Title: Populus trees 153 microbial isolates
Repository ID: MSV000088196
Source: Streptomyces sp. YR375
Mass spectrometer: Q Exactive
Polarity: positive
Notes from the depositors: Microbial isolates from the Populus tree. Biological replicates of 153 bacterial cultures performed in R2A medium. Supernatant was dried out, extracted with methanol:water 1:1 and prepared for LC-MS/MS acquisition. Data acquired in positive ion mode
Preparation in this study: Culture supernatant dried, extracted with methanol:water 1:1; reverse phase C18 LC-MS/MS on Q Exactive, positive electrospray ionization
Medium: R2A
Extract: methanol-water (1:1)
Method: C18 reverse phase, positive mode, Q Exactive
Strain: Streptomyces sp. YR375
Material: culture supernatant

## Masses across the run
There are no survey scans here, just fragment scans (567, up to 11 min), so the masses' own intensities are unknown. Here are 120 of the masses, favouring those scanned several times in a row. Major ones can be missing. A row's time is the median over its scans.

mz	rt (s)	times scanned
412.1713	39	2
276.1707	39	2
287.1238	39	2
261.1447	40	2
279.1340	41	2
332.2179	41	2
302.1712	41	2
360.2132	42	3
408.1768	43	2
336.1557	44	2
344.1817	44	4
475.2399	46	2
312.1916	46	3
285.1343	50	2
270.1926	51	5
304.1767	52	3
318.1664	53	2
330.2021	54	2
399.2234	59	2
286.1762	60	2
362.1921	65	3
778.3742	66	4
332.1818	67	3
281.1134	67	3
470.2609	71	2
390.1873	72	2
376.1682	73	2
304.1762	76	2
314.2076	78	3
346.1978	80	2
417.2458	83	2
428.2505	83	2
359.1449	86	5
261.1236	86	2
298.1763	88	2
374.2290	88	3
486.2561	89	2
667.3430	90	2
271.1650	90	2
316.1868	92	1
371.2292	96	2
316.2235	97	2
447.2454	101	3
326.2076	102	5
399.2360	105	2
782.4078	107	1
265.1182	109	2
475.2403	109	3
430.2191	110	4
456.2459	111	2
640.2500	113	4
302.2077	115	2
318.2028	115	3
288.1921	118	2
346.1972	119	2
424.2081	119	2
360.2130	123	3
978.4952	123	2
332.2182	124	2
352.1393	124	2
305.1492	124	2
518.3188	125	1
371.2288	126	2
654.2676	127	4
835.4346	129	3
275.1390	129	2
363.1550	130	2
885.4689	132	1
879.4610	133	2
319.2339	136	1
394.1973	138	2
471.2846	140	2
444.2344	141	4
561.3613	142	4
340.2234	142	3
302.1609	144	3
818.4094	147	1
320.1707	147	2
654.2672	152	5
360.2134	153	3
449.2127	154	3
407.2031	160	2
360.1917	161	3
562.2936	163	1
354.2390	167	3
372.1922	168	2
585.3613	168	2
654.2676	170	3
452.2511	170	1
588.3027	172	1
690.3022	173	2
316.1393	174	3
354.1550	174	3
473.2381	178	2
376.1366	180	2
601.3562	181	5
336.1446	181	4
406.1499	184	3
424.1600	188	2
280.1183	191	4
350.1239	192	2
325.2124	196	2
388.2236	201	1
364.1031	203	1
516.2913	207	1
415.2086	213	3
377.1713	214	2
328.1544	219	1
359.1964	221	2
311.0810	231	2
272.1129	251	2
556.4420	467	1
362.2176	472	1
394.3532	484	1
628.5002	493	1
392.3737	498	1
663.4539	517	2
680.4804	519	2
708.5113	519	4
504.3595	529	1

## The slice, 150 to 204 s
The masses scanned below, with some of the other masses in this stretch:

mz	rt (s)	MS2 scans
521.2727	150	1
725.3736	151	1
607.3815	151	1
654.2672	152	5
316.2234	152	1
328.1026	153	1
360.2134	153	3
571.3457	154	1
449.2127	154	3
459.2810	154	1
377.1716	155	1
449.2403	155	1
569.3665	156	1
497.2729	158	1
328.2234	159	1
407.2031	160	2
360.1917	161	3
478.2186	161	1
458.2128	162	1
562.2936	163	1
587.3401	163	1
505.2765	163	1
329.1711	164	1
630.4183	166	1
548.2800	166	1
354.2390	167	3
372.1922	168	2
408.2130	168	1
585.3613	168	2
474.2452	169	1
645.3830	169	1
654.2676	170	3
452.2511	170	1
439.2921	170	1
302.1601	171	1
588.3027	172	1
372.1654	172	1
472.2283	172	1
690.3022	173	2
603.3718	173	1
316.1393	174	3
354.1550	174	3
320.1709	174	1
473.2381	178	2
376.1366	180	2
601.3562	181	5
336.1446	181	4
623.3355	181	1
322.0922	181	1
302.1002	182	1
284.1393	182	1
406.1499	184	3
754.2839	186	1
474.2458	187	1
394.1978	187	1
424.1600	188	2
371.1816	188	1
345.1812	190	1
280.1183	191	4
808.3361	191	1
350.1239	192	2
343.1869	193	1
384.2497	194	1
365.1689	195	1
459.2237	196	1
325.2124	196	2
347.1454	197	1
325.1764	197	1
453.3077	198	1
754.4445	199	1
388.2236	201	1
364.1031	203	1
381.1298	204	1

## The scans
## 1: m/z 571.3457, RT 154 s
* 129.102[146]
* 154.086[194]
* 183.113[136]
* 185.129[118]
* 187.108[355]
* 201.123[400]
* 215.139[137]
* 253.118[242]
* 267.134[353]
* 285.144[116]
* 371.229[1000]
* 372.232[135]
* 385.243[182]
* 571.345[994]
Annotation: Likely formula C26H46N6O8 ([M+H]+, ion C26H47N6O8+). Class: Macrolactams.
Fragment ions:
129.102 = C6H13N2O+
154.086 = C8H12NO2+
183.113 = C9H15N2O2+
185.129 = C9H17N2O2+
187.108 = C8H15N2O3+
201.123 = C9H17N2O3+
215.139 = C10H19N2O3+
253.118 = C12H17N2O4+
267.134 = C13H19N2O4+
285.144 = C13H21N2O5+
371.229 = C17H31N4O5+
571.345 = C26H47N6O8+ (precursor)

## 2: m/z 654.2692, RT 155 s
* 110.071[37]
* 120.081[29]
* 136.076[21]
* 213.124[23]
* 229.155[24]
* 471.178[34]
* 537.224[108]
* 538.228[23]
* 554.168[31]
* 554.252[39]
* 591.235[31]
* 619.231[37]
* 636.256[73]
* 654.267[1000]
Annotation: Ion C31H37FN7O8+; neutral C31H36FN7O8, RDBE 17; structure open.
Fragment ions:
110.071 = C5H8N3+
120.081 = C8H10N+
136.076 = C8H10NO+
213.124 = C10H17N2O3+
229.155 = C11H21N2O3+
554.168 = C26H25FN5O8+ loss of C5H12N2
591.235 = C30H32FN6O6+ loss of CH5NO2
619.231 = C31H32FN6O7+ loss of H2O + NH3
636.256 = C31H35FN7O7+ loss of H2O
654.267 = C31H37FN7O8+ (precursor)

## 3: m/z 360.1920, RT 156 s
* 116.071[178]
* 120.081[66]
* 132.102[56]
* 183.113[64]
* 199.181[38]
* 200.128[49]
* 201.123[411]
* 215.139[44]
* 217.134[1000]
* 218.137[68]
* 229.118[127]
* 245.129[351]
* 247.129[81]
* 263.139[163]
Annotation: Likely formula C19H25N3O4 ([M+H]+, ion C19H26N3O4+). Class: Polypeptides.
Fragment ions:
116.071 = C5H10NO2+
120.081 = C8H10N+
132.102 = C6H14NO2+
183.113 = C9H15N2O2+ loss of C10H11NO2
200.128 = C10H18NO3+ loss of C9H8N2O
201.123 = C9H17N2O3+ loss of C10H9NO
215.139 = C10H19N2O3+ loss of C9H7NO
217.134 = C13H17N2O+ loss of C6H9NO3
229.118 = C10H17N2O4+ loss of C9H9N
245.129 = C14H17N2O2+ loss of C5H9NO2
263.139 = C14H19N2O3+ loss of C5H7NO
Chance of each structure for C19H25N3O4 [M+H]+:
0.46 Pro-Phe-Pro, O=C(NC(Cc1ccccc1)C(=O)N1CCCC1C(=O)O)C1CCCN1
0.19 Phe-Pro-Pro, NC(Cc1ccccc1)C(=O)N1CCCC1C(=O)N1CCCC1C(=O)O
0.35 not listed

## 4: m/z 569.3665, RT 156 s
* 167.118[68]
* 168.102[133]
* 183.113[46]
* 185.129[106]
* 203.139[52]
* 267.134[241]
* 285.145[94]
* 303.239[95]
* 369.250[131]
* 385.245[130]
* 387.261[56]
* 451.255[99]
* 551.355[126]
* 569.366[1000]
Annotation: Likely formula C27H48N6O7 ([M+H]+, ion C27H49N6O7+).
Fragment ions:
167.118 = C9H15N2O+
168.102 = C9H14NO2+
183.113 = C9H15N2O2+
185.129 = C9H17N2O2+
203.139 = C9H19N2O3+
267.134 = C13H19N2O4+
285.145 = C13H21N2O5+
303.239 = C14H31N4O3+
369.250 = C18H33N4O4+
385.245 = C18H33N4O5+ loss of C9H16N2O2
387.261 = C18H35N4O5+ loss of C9H14N2O2
451.255 = C22H35N4O6+ loss of C5H14N2O
551.355 = C27H47N6O6+ loss of H2O
569.366 = C27H49N6O7+ (precursor)

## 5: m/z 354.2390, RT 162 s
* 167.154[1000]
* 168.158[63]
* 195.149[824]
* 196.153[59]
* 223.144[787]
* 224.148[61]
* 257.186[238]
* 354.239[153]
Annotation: Likely formula C18H31N3O4 ([M+H]+, ion C18H32N3O4+).
Fragment ions:
167.154 = C10H19N2+ loss of C8H13NO4
195.149 = C11H19N2O+ loss of C7H13NO3
223.144 = C12H19N2O2+ loss of C6H13NO2
257.186 = C13H25N2O3+ loss of C5H7NO
354.239 = C18H32N3O4+ (precursor)

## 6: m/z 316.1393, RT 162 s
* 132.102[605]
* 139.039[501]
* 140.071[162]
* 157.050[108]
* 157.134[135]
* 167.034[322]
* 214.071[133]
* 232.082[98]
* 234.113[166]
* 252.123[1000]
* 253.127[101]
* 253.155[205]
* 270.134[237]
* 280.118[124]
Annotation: Likely formula C14H21NO7 ([M+H]+, ion C14H22NO7+).
Fragment ions:
132.102 = C6H14NO2+ loss of C8H8O5
139.039 = C7H7O3+ loss of C7H15NO4
140.071 = C7H10NO2+ loss of C7H12O5
157.050 = C7H9O4+ loss of C7H13NO3
167.034 = C8H7O4+ loss of C6H15NO3
214.071 = C9H12NO5+ loss of C5H10O2
232.082 = C9H14NO6+ loss of C5H8O
234.113 = C13H16NO3+
252.123 = C13H18NO4+ loss of CH2O2 + H2O
270.134 = C13H20NO5+ loss of CH2O2
280.118 = C14H18NO5+ loss of 2 H2O

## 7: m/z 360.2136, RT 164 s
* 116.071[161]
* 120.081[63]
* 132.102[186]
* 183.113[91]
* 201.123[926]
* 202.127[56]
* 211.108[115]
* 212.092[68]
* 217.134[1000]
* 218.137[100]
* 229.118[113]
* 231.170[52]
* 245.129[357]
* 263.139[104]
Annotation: Likely formula C16H29N3O6 ([M+H]+, ion C16H30N3O6+).
Fragment ions:
116.071 = C5H10NO2+
120.081 = C8H10N+
132.102 = C6H14NO2+
183.113 = C9H15N2O2+ loss of C7H15NO4
201.123 = C9H17N2O3+ loss of C7H13NO3
211.108 = C10H15N2O3+ loss of C6H15NO3
212.092 = C10H14NO4+ loss of C6H16N2O2
217.134 = C13H17N2O+
229.118 = C10H17N2O4+ loss of C6H13NO2
231.170 = C11H23N2O3+ loss of C5H7NO3
245.129 = C14H17N2O2+
263.139 = C14H19N2O3+

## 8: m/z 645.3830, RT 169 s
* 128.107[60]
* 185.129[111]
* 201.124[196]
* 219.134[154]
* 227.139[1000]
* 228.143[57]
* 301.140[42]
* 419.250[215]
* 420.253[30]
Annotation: Likely formula C29H52N6O10 ([M+H]+, ion C29H53N6O10+). Class: Fatty Acyls.
Fragment ions:
128.107 = C7H14NO+
185.129 = C9H17N2O2+
201.124 = C9H17N2O3+
219.134 = C9H19N2O4+
227.139 = C11H19N2O3+
301.140 = C13H21N2O6+
419.250 = C18H35N4O7+
Chance of each structure for C29H52N6O10 [M+H]+:
0.22 CC(=O)NCCCCCNC(=O)CCC(=O)N(O)CCCCCNC(=O)CCC(=O)N(O)CCCCCNC(=O)CCC(=O)O (in silico)
0.05 CC(=O)N(O)CCCCCNC(=O)CCC(=O)N(O)CCCCCNC(=O)CCC(=O)N(O)CCCCCNC(=O)CCC=O
0.73 not listed

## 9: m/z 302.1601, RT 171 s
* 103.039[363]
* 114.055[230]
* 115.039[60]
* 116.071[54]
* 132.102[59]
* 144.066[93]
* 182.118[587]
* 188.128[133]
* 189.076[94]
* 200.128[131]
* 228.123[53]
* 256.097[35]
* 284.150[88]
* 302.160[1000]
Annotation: Composition C14H24NO6+; not identified further.
Fragment ions:
103.039 = C4H7O3+ loss of C10H17NO3
114.055 = C5H8NO2+ loss of C9H16O4
115.039 = C5H7O3+ loss of C9H17NO3
116.071 = C5H10NO2+ loss of C9H14O4
132.102 = C6H14NO2+ loss of C8H10O4
144.066 = C6H10NO3+ loss of C8H14O3
182.118 = C10H16NO2+ loss of C4H8O4
188.128 = C9H18NO3+ loss of C5H6O3
189.076 = C8H13O5+ loss of C6H11NO
200.128 = C10H18NO3+ loss of C4H6O3
228.123 = C11H18NO4+ loss of C3H6O2
284.150 = C14H22NO5+ loss of H2O
302.160 = C14H24NO6+ (precursor)

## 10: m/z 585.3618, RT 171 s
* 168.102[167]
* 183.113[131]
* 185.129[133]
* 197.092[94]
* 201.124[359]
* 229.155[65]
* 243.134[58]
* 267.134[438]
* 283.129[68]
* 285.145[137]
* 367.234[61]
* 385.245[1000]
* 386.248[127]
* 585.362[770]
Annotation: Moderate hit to dehydroxynocardamine, O=C1CCC(=O)NCCCCCN(O)C(=O)CCC(=O)NCCCCCN(O)C(=O)CCC(=O)NCCCCCN1; C27H48N6O8 as [M+H]+. The formula is firmer than the structure. Class: Macrolactams.
Fragment ions:
168.102 = C9H14NO2+
183.113 = C9H15N2O2+
185.129 = C9H17N2O2+
201.124 = C9H17N2O3+
267.134 = C13H19N2O4+
283.129 = C13H19N2O5+
285.145 = C13H21N2O5+
385.245 = C18H33N4O5+
585.362 = C27H49N6O8+ (precursor)

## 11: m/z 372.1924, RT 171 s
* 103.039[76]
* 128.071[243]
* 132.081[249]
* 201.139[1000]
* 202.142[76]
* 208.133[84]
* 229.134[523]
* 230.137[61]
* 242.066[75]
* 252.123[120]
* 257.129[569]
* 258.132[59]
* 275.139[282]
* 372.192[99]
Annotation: Likely formula C20H25N3O4 ([M+H]+, ion C20H26N3O4+). Class: Carboxylic acids and derivatives.
Fragment ions:
103.039 = C4H7O3+
128.071 = C6H10NO2+
132.081 = C9H10N+
201.139 = C13H17N2+ loss of C7H9NO4
208.133 = C12H18NO2+ loss of C8H8N2O2
229.134 = C14H17N2O+ loss of C6H9NO3
252.123 = C13H18NO4+ loss of C7H8N2
257.129 = C15H17N2O2+ loss of C5H9NO2
275.139 = C15H19N2O3+ loss of C5H7NO
372.192 = C20H26N3O4+ (precursor)

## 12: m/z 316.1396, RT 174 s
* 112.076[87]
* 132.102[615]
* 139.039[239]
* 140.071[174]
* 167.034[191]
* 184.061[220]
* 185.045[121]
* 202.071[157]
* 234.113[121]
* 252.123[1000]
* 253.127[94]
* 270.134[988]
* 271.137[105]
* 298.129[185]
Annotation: Likely formula C14H21NO7 ([M+H]+, ion C14H22NO7+). Class: Carboxylic acids and derivatives.
Fragment ions:
112.076 = C6H10NO+
132.102 = C6H14NO2+ loss of C8H8O5
139.039 = C7H7O3+ loss of C7H15NO4
140.071 = C7H10NO2+ loss of C7H12O5
167.034 = C8H7O4+ loss of C6H15NO3
184.061 = C8H10NO4+ loss of C6H12O3
185.045 = C8H9O5+ loss of C6H13NO2
202.071 = C8H12NO5+ loss of C6H10O2
234.113 = C13H16NO3+
252.123 = C13H18NO4+ loss of CH2O2 + H2O
270.134 = C13H20NO5+ loss of CH2O2
298.129 = C14H20NO6+ loss of H2O

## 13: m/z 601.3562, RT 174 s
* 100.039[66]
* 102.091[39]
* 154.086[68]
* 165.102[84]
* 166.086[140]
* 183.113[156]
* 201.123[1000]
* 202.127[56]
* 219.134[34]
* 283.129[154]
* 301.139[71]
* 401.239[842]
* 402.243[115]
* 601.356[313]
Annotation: Putatively deferrioxamine E (C27H48N6O9, [M+H]+): N1(O)CCCCCNC(=O)CCC(=O)N(O)CCCCCNC(=O)CCC(=O)N(O)CCCCCNC(=O)CCC1=O. Compound class: Phenylpropanoids and polyketides > Macrolactams.
Fragment ions:
100.039 = C4H6NO2+
102.091 = C5H12NO+
154.086 = C8H12NO2+
165.102 = C9H13N2O+
166.086 = C9H12NO2+
183.113 = C9H15N2O2+
201.123 = C9H17N2O3+
219.134 = C9H19N2O4+
283.129 = C13H19N2O5+
301.139 = C13H21N2O6+
401.239 = C18H33N4O6+
601.356 = C27H49N6O9+ (precursor)

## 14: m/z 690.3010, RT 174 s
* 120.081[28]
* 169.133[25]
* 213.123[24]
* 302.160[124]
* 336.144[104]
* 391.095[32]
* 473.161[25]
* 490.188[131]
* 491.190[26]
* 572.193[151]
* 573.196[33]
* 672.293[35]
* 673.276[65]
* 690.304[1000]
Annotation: Formula only (level 4): C36H38F3N7O4, [M+H]+.
Fragment ions:
120.081 = C8H10N+
169.133 = C9H17N2O+
213.123 = C10H17N2O3+
302.160 = C13H19F3N5+
336.144 = C16H17F3N5+
672.293 = C36H37F3N7O3+ loss of H2O
673.276 = C36H36F3N6O4+ loss of NH3
690.304 = C36H39F3N7O4+ (precursor)

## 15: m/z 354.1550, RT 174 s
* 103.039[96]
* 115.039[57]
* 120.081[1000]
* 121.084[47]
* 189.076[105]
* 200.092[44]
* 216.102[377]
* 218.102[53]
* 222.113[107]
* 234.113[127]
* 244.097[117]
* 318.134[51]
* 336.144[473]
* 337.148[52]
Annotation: Likely formula C17H23NO7 ([M+H]+, ion C17H24NO7+).
Fragment ions:
103.039 = C4H7O3+
115.039 = C5H7O3+
120.081 = C8H10N+
189.076 = C8H13O5+ loss of C9H11NO2
200.092 = C9H14NO4+ loss of C8H10O3
216.102 = C13H14NO2+ loss of C4H10O5
218.102 = C9H16NO5+ loss of C8H8O2
222.113 = C12H16NO3+ loss of C5H8O4
234.113 = C13H16NO3+ loss of C4H8O4
244.097 = C14H14NO3+
318.134 = C17H20NO5+ loss of 2 H2O
336.144 = C17H22NO6+ loss of H2O

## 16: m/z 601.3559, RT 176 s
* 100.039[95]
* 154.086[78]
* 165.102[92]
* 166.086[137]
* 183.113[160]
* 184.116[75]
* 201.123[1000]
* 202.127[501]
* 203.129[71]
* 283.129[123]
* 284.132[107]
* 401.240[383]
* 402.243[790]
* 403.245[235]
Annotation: Likely formula C27H48N6O9 ([M+H]+, ion C27H49N6O9+).
Fragment ions:
100.039 = C4H6NO2+
154.086 = C8H12NO2+
165.102 = C9H13N2O+
166.086 = C9H12NO2+
183.113 = C9H15N2O2+
201.123 = C9H17N2O3+
283.129 = C13H19N2O5+
401.240 = C18H33N4O6+
Chance of each structure for C27H48N6O9 [M+H]+:
0.23 deferrioxamine E, O=C1CCC(O)=NCCCCCN(O)C(=O)CCC(O)=NCCCCCN(O)C(=O)CCC(O)=NCCCCCN1O
0.77 not listed

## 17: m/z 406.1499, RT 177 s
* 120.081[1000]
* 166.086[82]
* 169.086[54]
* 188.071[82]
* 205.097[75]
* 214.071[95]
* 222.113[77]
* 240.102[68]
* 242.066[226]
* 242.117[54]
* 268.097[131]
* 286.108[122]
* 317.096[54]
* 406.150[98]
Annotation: Best ion formula, uncertain: C20H24NO8+.
Fragment ions:
120.081 = C8H10N+
166.086 = C9H12NO2+
169.086 = C9H13O3+
188.071 = C11H10NO2+
214.071 = C9H12NO5+ loss of C11H12O3
222.113 = C12H16NO3+ loss of C8H8O5
240.102 = C15H14NO2+ loss of C5H10O6
242.066 = C10H12NO6+ loss of C10H12O2
242.117 = C15H16NO2+ loss of C5H8O6
268.097 = C16H14NO3+ loss of C4H10O5
286.108 = C16H16NO4+ loss of C4H8O4
406.150 = C20H24NO8+ (precursor)

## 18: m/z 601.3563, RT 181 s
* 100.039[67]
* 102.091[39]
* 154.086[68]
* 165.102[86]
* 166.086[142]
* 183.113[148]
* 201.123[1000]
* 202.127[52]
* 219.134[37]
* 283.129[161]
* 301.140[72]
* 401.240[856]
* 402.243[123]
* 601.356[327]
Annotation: Level 2: deferrioxamine E | C27H48N6O9 | [M+H]+ | C1CC(=O)N(O)CCCCCNC(=O)CCC(=O)N(O)CCCCCNC(=O)CCC(=O)N(O)CCCCCNC1=O Regioisomers cannot be ruled out by MS2. Compound class: Phenylpropanoids and polyketides / Macrolactams.
Fragment ions:
100.039 = C4H6NO2+
102.091 = C5H12NO+
154.086 = C8H12NO2+
165.102 = C9H13N2O+
166.086 = C9H12NO2+
183.113 = C9H15N2O2+
201.123 = C9H17N2O3+
219.134 = C9H19N2O4+
283.129 = C13H19N2O5+
301.140 = C13H21N2O6+
401.240 = C18H33N4O6+
601.356 = C27H49N6O9+ (precursor)

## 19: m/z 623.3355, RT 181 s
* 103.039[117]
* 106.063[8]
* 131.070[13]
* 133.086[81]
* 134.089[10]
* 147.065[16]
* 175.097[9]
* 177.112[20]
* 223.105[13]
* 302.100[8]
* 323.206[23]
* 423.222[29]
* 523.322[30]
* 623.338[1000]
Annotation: Likely formula C27H48N6O9 ([M+Na]+, ion C27H48N6NaO9+). Class: Macrolactams.
Fragment ions:
103.039 = C4H7O3+
106.063 = C5H9NNa+
131.070 = C6H11O3+
133.086 = C6H13O3+
147.065 = C6H11O4+
175.097 = C8H15O4+
177.112 = C8H17O4+
223.105 = C9H16N2NaO3+
302.100 = C14H17NNaO5+
523.322 = C23H44N6NaO6+ loss of C4H4O3
623.338 = C27H48N6NaO9+ (precursor)
Chance of each structure for C27H48N6O9 [M+Na]+:
0.24 deferrioxamine E, O=C1CCC(O)=NCCCCCN(O)C(=O)CCC(O)=NCCCCCN(O)C(=O)CCC(O)=NCCCCCN1O
0.76 not listed

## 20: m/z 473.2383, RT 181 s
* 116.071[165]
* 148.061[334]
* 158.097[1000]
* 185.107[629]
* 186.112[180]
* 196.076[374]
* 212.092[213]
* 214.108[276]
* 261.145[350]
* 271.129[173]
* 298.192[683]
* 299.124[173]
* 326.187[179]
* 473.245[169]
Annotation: Likely formula C24H32N4O6 ([M+H]+, ion C24H33N4O6+).
Fragment ions:
116.071 = C5H10NO2+
148.061 = C5H10NO4+
158.097 = C11H12N+
185.107 = C12H13N2+
196.076 = C13H10NO+
212.092 = C10H14NO4+
214.108 = C10H16NO4+
261.145 = C11H21N2O5+
271.129 = C12H19N2O5+
298.192 = C18H24N3O+ loss of C6H9NO5
299.124 = C13H19N2O6+ loss of C11H14N2
326.187 = C19H24N3O2+ loss of C5H9NO4
473.245 = C24H33N4O6+ (precursor)

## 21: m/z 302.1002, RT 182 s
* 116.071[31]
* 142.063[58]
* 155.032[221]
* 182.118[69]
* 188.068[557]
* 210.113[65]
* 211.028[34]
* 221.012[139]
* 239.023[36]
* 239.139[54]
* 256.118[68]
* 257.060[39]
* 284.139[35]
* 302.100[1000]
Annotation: Likely formula C14H17NO5 ([M+Na]+, ion C14H17NNaO5+). Class: Carboxylic acids and derivatives.
Fragment ions:
116.071 = C5H10NO2+ loss of C9H7NaO3
142.063 = C8H9NNa+ loss of C6H8O5
155.032 = C5H8NaO4+ loss of C9H9NO
182.118 = C10H16NO2+ loss of C4HNaO3
188.068 = C9H11NNaO2+ loss of C5H6O3
210.113 = C11H16NO3+ loss of C3HNaO2
302.100 = C14H17NNaO5+ (precursor)

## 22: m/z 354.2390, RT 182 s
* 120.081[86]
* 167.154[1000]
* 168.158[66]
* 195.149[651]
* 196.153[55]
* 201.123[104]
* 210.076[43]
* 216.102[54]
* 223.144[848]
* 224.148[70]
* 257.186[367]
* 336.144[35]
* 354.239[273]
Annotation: Likely formula C18H31N3O4 ([M+H]+, ion C18H32N3O4+). Class: Carboxylic acids and derivatives.
Fragment ions:
120.081 = C8H10N+
167.154 = C10H19N2+ loss of C8H13NO4
195.149 = C11H19N2O+ loss of C7H13NO3
201.123 = C9H17N2O3+ loss of C9H15NO
210.076 = C10H12NO4+ loss of C8H20N2
223.144 = C12H19N2O2+ loss of C6H13NO2
257.186 = C13H25N2O3+ loss of C5H7NO
354.239 = C18H32N3O4+ (precursor)

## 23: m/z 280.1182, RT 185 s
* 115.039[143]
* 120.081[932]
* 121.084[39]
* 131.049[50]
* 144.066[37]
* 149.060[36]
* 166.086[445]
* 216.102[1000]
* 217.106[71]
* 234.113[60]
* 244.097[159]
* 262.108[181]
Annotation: Likely formula C14H17NO5 ([M+H]+, ion C14H18NO5+). Class: Carboxylic acids and derivatives.
Fragment ions:
115.039 = C5H7O3+ loss of C9H11NO2
120.081 = C8H10N+ loss of C6H8O5
131.049 = C9H7O+ loss of C5H11NO4
166.086 = C9H12NO2+ loss of C5H6O3
216.102 = C13H14NO2+ loss of CH2O2 + H2O
234.113 = C13H16NO3+ loss of CH2O2
244.097 = C14H14NO3+ loss of 2 H2O
262.108 = C14H16NO4+ loss of H2O
Chance of each structure for C14H17NO5 [M+H]+:
0.14 5-[[(1S)-1-carboxy-2-phenylethyl]amino]-5-oxopentanoic acid, O=C(O)CCCC(=O)NC(Cc1ccccc1)C(=O)O
0.04 CC(CC(=O)NC(Cc1ccccc1)C(=O)O)C(=O)O (in silico)
0.04 CC(CC(=O)O)C(=O)NC(Cc1ccccc1)C(=O)O (in silico)
0.78 not listed

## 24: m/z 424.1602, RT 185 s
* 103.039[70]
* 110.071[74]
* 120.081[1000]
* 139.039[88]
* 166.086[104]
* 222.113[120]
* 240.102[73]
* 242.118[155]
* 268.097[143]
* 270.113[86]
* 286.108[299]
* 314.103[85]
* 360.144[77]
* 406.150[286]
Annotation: Likely formula C20H25NO9 ([M+H]+, ion C20H26NO9+). Class: Carboxylic acids and derivatives.
Fragment ions:
103.039 = C4H7O3+
120.081 = C8H10N+
139.039 = C7H7O3+
166.086 = C9H12NO2+
222.113 = C12H16NO3+
240.102 = C15H14NO2+ loss of C5H12O7
242.118 = C15H16NO2+ loss of C5H10O7
270.113 = C16H16NO3+ loss of C4H10O6
286.108 = C16H16NO4+ loss of C4H10O5
314.103 = C17H16NO5+
360.144 = C19H22NO6+ loss of CH2O2 + H2O
406.150 = C20H24NO8+ loss of H2O

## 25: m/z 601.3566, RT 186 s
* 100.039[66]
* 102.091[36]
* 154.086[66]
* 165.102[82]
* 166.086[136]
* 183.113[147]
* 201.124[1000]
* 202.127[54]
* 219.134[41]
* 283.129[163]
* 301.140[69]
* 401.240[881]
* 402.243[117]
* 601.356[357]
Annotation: Neutral formula C27H48N6O9 ([M+H]+); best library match deferrioxamine E, SMILES O=C1CCC(=O)N(O)CCCCCNC(=O)CCC(=O)N(O)CCCCCNC(=O)CCC(=O)N(O)CCCCCN1.
Fragment ions:
100.039 = C4H6NO2+
102.091 = C5H12NO+
154.086 = C8H12NO2+
165.102 = C9H13N2O+
166.086 = C9H12NO2+
183.113 = C9H15N2O2+
201.124 = C9H17N2O3+
219.134 = C9H19N2O4+
283.129 = C13H19N2O5+
301.140 = C13H21N2O6+
401.240 = C18H33N4O6+
601.356 = C27H49N6O9+ (precursor)

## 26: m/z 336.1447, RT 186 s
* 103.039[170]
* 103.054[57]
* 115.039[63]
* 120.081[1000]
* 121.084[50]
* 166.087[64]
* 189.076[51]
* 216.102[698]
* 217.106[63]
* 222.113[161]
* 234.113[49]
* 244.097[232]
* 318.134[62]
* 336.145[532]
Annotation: Composition C17H22NO6+; not identified further.
Fragment ions:
103.039 = C4H7O3+
103.054 = C8H7+
115.039 = C5H7O3+
120.081 = C8H10N+
166.087 = C9H12NO2+ loss of C8H10O4
189.076 = C8H13O5+ loss of C9H9NO
216.102 = C13H14NO2+ loss of C4H8O4
222.113 = C12H16NO3+ loss of C5H6O3
234.113 = C13H16NO3+ loss of C4H6O3
244.097 = C14H14NO3+ loss of C3H8O3
318.134 = C17H20NO5+ loss of H2O
336.145 = C17H22NO6+ (precursor)

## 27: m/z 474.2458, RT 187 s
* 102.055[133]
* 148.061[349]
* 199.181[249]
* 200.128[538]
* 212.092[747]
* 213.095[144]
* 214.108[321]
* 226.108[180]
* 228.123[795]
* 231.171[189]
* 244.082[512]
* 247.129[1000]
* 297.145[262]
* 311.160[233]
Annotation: Likely formula C21H35N3O9 ([M+H]+, ion C21H36N3O9+).
Fragment ions:
102.055 = C4H8NO2+
148.061 = C5H10NO4+
199.181 = C11H23N2O+
200.128 = C10H18NO3+
212.092 = C10H14NO4+
214.108 = C10H16NO4+
226.108 = C11H16NO4+
228.123 = C11H18NO4+
231.171 = C11H23N2O3+
244.082 = C10H14NO6+
247.129 = C10H19N2O5+
297.145 = C14H21N2O5+ loss of C7H15NO4
311.160 = C15H23N2O5+ loss of C6H13NO4

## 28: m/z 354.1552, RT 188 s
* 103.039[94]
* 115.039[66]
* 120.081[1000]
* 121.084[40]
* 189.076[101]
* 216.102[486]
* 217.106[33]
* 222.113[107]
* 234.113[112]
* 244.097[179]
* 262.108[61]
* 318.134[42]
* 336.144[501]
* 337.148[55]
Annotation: Likely formula C17H23NO7 ([M+H]+, ion C17H24NO7+). Class: Carboxylic acids and derivatives.
Fragment ions:
103.039 = C4H7O3+
115.039 = C5H7O3+
120.081 = C8H10N+
189.076 = C8H13O5+ loss of C9H11NO2
216.102 = C13H14NO2+ loss of C4H10O5
222.113 = C12H16NO3+ loss of C5H8O4
234.113 = C13H16NO3+ loss of C4H8O4
244.097 = C14H14NO3+
262.108 = C14H16NO4+ loss of C3H8O3
318.134 = C17H20NO5+ loss of 2 H2O
336.144 = C17H22NO6+ loss of H2O

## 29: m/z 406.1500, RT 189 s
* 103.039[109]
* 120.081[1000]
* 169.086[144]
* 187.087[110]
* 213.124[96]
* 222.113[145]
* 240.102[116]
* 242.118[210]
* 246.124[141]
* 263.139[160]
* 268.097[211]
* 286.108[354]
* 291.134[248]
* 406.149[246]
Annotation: Appears at about the same time as scan 24, and the two masses fit one molecule, C20H25NO9, as [M+H]+ there and [M+H-H2O]+ here. So this ion is probably C20H24NO8+.
Fragment ions:
103.039 = C4H7O3+
120.081 = C8H10N+
169.086 = C9H13O3+
222.113 = C12H16NO3+ loss of C8H8O5
240.102 = C15H14NO2+ loss of C5H10O6
242.118 = C15H16NO2+ loss of C5H8O6
268.097 = C16H14NO3+ loss of C4H10O5
286.108 = C16H16NO4+ loss of C4H8O4
406.149 = C20H24NO8+ (precursor)

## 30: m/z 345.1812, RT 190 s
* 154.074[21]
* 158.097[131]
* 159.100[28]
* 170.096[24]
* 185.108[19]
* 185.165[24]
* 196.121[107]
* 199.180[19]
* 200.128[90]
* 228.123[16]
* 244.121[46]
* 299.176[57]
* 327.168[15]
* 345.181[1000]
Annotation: Likely formula C19H24N2O4 ([M+H]+, ion C19H25N2O4+).
Fragment ions:
154.074 = C7H10N2O2+•
158.097 = C11H12N+ loss of C8H13NO4
170.096 = C12H12N+ loss of C7H13NO4
185.108 = C12H13N2+ loss of C7H12O4
196.121 = C10H16N2O2+•
200.128 = C10H18NO3+ loss of C9H7NO
228.123 = C11H18NO4+ loss of C8H7N
244.121 = C14H16N2O2+•
299.176 = C18H23N2O2+ loss of CH2O2
345.181 = C19H25N2O4+ (precursor)

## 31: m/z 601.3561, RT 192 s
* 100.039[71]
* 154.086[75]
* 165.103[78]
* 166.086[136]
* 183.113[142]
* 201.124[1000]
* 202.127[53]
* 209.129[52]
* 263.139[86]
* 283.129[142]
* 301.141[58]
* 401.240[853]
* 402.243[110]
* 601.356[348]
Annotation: Putatively deferrioxamine E (C27H48N6O9, [M+H]+): O=C1CCC(=O)N(O)CCCCCNC(=O)CCC(=O)N(O)CCCCCNC(=O)CCC(=O)N(O)CCCCCN1 Stereochemistry is not determined. Compound class: Phenylpropanoids and polyketides / Macrolactams.
Fragment ions:
100.039 = C4H6NO2+
154.086 = C8H12NO2+
165.103 = C9H13N2O+
166.086 = C9H12NO2+
183.113 = C9H15N2O2+
201.124 = C9H17N2O3+
283.129 = C13H19N2O5+
401.240 = C18H33N4O6+
601.356 = C27H49N6O9+ (precursor)

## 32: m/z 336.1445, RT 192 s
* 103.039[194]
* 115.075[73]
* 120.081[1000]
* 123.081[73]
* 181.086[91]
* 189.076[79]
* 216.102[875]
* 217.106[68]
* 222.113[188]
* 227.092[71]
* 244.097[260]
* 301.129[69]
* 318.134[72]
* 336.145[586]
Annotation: Composition C17H22NO6+; not identified further.
Fragment ions:
103.039 = C4H7O3+
115.075 = C6H11O2+
120.081 = C8H10N+
123.081 = C8H11O+
181.086 = C10H13O3+ loss of C7H9NO3
189.076 = C8H13O5+ loss of C9H9NO
216.102 = C13H14NO2+ loss of C4H8O4
222.113 = C12H16NO3+ loss of C5H6O3
227.092 = C11H15O5+ loss of C6H7NO
244.097 = C14H14NO3+ loss of C3H8O3
318.134 = C17H20NO5+ loss of H2O
336.145 = C17H22NO6+ (precursor)

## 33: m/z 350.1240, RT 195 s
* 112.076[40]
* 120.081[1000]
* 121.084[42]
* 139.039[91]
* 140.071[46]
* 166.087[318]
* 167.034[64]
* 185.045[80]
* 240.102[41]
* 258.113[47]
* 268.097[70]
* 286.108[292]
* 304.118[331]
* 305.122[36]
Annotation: Likely formula C17H19NO7 ([M+H]+, ion C17H20NO7+). Class: Carboxylic acids and derivatives.
Fragment ions:
120.081 = C8H10N+
139.039 = C7H7O3+
140.071 = C7H10NO2+
166.087 = C9H12NO2+ loss of C8H8O5
167.034 = C8H7O4+ loss of C9H13NO3
185.045 = C8H9O5+ loss of C9H11NO2
240.102 = C15H14NO2+ loss of C2H6O5
258.113 = C15H16NO3+ loss of C2H4O4
268.097 = C16H14NO3+
286.108 = C16H16NO4+ loss of CH2O2 + H2O
304.118 = C16H18NO5+ loss of CH2O2

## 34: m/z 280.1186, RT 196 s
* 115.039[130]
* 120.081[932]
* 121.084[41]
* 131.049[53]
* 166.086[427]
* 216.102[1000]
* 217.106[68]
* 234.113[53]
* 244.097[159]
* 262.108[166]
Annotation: Composition C14H18NO5+; not identified further. Class: Carboxylic acids and derivatives.
Fragment ions:
115.039 = C5H7O3+ loss of C9H11NO2
120.081 = C8H10N+ loss of C6H8O5
131.049 = C9H7O+ loss of C5H11NO4
166.086 = C9H12NO2+ loss of C5H6O3
216.102 = C13H14NO2+ loss of CH2O2 + H2O
234.113 = C13H16NO3+ loss of CH2O2
244.097 = C14H14NO3+ loss of 2 H2O
262.108 = C14H16NO4+ loss of H2O

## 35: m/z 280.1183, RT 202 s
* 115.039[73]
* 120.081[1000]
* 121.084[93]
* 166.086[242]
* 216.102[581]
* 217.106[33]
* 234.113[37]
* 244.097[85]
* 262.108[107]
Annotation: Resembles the [M+H]+ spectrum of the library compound (CCC(=O)NC(Cc1ccccc1)C(=O)O, m/z 222.1125); the precursor differs by +C2H2O2. 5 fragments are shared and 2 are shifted. Formula C14H17NO5, [M+H]+. The scaffold is a hypothesis.
Fragment ions:
115.039 = C5H7O3+ loss of C9H11NO2
120.081 = C8H10N+ loss of C6H8O5
166.086 = C9H12NO2+ loss of C5H6O3
234.113 = C13H16NO3+ loss of CH2O2

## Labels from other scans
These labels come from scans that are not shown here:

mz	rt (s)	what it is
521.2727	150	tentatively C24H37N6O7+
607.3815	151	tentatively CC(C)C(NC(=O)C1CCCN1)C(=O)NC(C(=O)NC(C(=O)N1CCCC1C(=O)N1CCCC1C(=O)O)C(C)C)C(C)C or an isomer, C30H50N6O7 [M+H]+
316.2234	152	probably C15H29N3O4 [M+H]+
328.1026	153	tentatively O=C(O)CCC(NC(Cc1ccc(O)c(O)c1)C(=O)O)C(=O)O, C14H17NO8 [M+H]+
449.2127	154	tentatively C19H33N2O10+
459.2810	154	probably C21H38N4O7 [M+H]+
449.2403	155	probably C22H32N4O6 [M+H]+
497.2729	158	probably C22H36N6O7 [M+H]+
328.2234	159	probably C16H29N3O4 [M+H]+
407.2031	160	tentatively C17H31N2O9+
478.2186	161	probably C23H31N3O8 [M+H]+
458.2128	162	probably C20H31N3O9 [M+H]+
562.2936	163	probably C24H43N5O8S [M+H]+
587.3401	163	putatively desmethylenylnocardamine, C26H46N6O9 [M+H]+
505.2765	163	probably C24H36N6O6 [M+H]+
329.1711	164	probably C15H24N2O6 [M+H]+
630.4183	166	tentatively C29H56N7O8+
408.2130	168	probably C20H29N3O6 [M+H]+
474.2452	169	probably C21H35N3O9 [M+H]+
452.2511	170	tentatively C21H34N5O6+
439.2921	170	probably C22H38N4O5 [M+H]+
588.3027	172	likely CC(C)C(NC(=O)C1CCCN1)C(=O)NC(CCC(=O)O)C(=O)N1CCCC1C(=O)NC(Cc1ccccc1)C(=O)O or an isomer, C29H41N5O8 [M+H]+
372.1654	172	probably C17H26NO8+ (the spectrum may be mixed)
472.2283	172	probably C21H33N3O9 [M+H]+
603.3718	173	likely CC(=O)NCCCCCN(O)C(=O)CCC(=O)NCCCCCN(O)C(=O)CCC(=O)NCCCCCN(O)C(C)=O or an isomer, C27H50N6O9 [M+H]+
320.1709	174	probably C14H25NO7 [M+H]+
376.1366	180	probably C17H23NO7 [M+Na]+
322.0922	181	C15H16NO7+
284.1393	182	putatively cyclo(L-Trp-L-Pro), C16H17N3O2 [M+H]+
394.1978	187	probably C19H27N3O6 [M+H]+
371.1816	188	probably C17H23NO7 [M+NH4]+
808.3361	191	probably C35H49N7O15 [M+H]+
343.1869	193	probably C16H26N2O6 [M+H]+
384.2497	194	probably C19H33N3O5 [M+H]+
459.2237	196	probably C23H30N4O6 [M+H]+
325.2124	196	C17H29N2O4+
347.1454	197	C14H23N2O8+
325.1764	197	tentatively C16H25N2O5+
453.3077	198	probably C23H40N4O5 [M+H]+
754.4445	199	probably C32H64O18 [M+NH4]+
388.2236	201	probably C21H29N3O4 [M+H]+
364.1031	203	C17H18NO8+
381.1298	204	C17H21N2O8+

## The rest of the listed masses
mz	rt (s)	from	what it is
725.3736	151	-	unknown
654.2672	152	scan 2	C31H37FN7O8+
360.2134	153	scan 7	probably C16H29N3O6 [M+H]+
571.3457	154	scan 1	probably C26H46N6O8 [M+H]+
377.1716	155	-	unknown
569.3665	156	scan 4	probably C27H48N6O7 [M+H]+
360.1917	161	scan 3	probably C19H25N3O4 [M+H]+
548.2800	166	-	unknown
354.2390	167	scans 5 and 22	probably C18H31N3O4 [M+H]+
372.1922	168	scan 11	probably C20H25N3O4 [M+H]+
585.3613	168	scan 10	tentatively dehydroxynocardamine or an isomer, C27H48N6O8 [M+H]+
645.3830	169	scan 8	probably C29H52N6O10 [M+H]+
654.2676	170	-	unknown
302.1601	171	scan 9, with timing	probably [M+H-H2O]+ of the molecule that gives 320.1709 (C14H25NO7)
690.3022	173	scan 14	probably C36H38F3N7O4 [M+H]+
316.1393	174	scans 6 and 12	probably C14H21NO7 [M+H]+
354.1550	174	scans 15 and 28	probably C17H23NO7 [M+H]+
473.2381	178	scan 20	probably C24H32N4O6 [M+H]+
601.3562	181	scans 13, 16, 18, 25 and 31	putatively deferrioxamine E, C27H48N6O9 [M+H]+
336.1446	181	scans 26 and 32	C17H22NO6+
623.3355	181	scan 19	probably C27H48N6O9 [M+Na]+
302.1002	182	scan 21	probably C14H17NO5 [M+Na]+
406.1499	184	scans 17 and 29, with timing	probably [M+H-H2O]+ of the molecule that gives 424.1600 (C20H25NO9)
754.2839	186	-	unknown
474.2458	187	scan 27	probably C21H35N3O9 [M+H]+
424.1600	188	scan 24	probably C20H25NO9 [M+H]+
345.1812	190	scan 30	probably C19H24N2O4 [M+H]+
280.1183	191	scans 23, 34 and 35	probably C14H17NO5 [M+H]+
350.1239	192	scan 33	probably C17H19NO7 [M+H]+
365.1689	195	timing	probably [M+Na]+ of the molecule that gives 343.1869 (C16H26N2O6)

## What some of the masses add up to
- At 174 s, 2 masses probably come from one molecule, C14H25NO7: 320.1709 [M+H]+ and 302.1601 [M+H-H2O]+.
- At 188 s, 2 masses probably come from one molecule, C20H25NO9: 424.1600 [M+H]+ and 406.1499 [M+H-H2O]+.
- At 193 s, 2 masses probably come from one molecule, C16H26N2O6: 343.1869 [M+H]+ and 365.1689 [M+Na]+.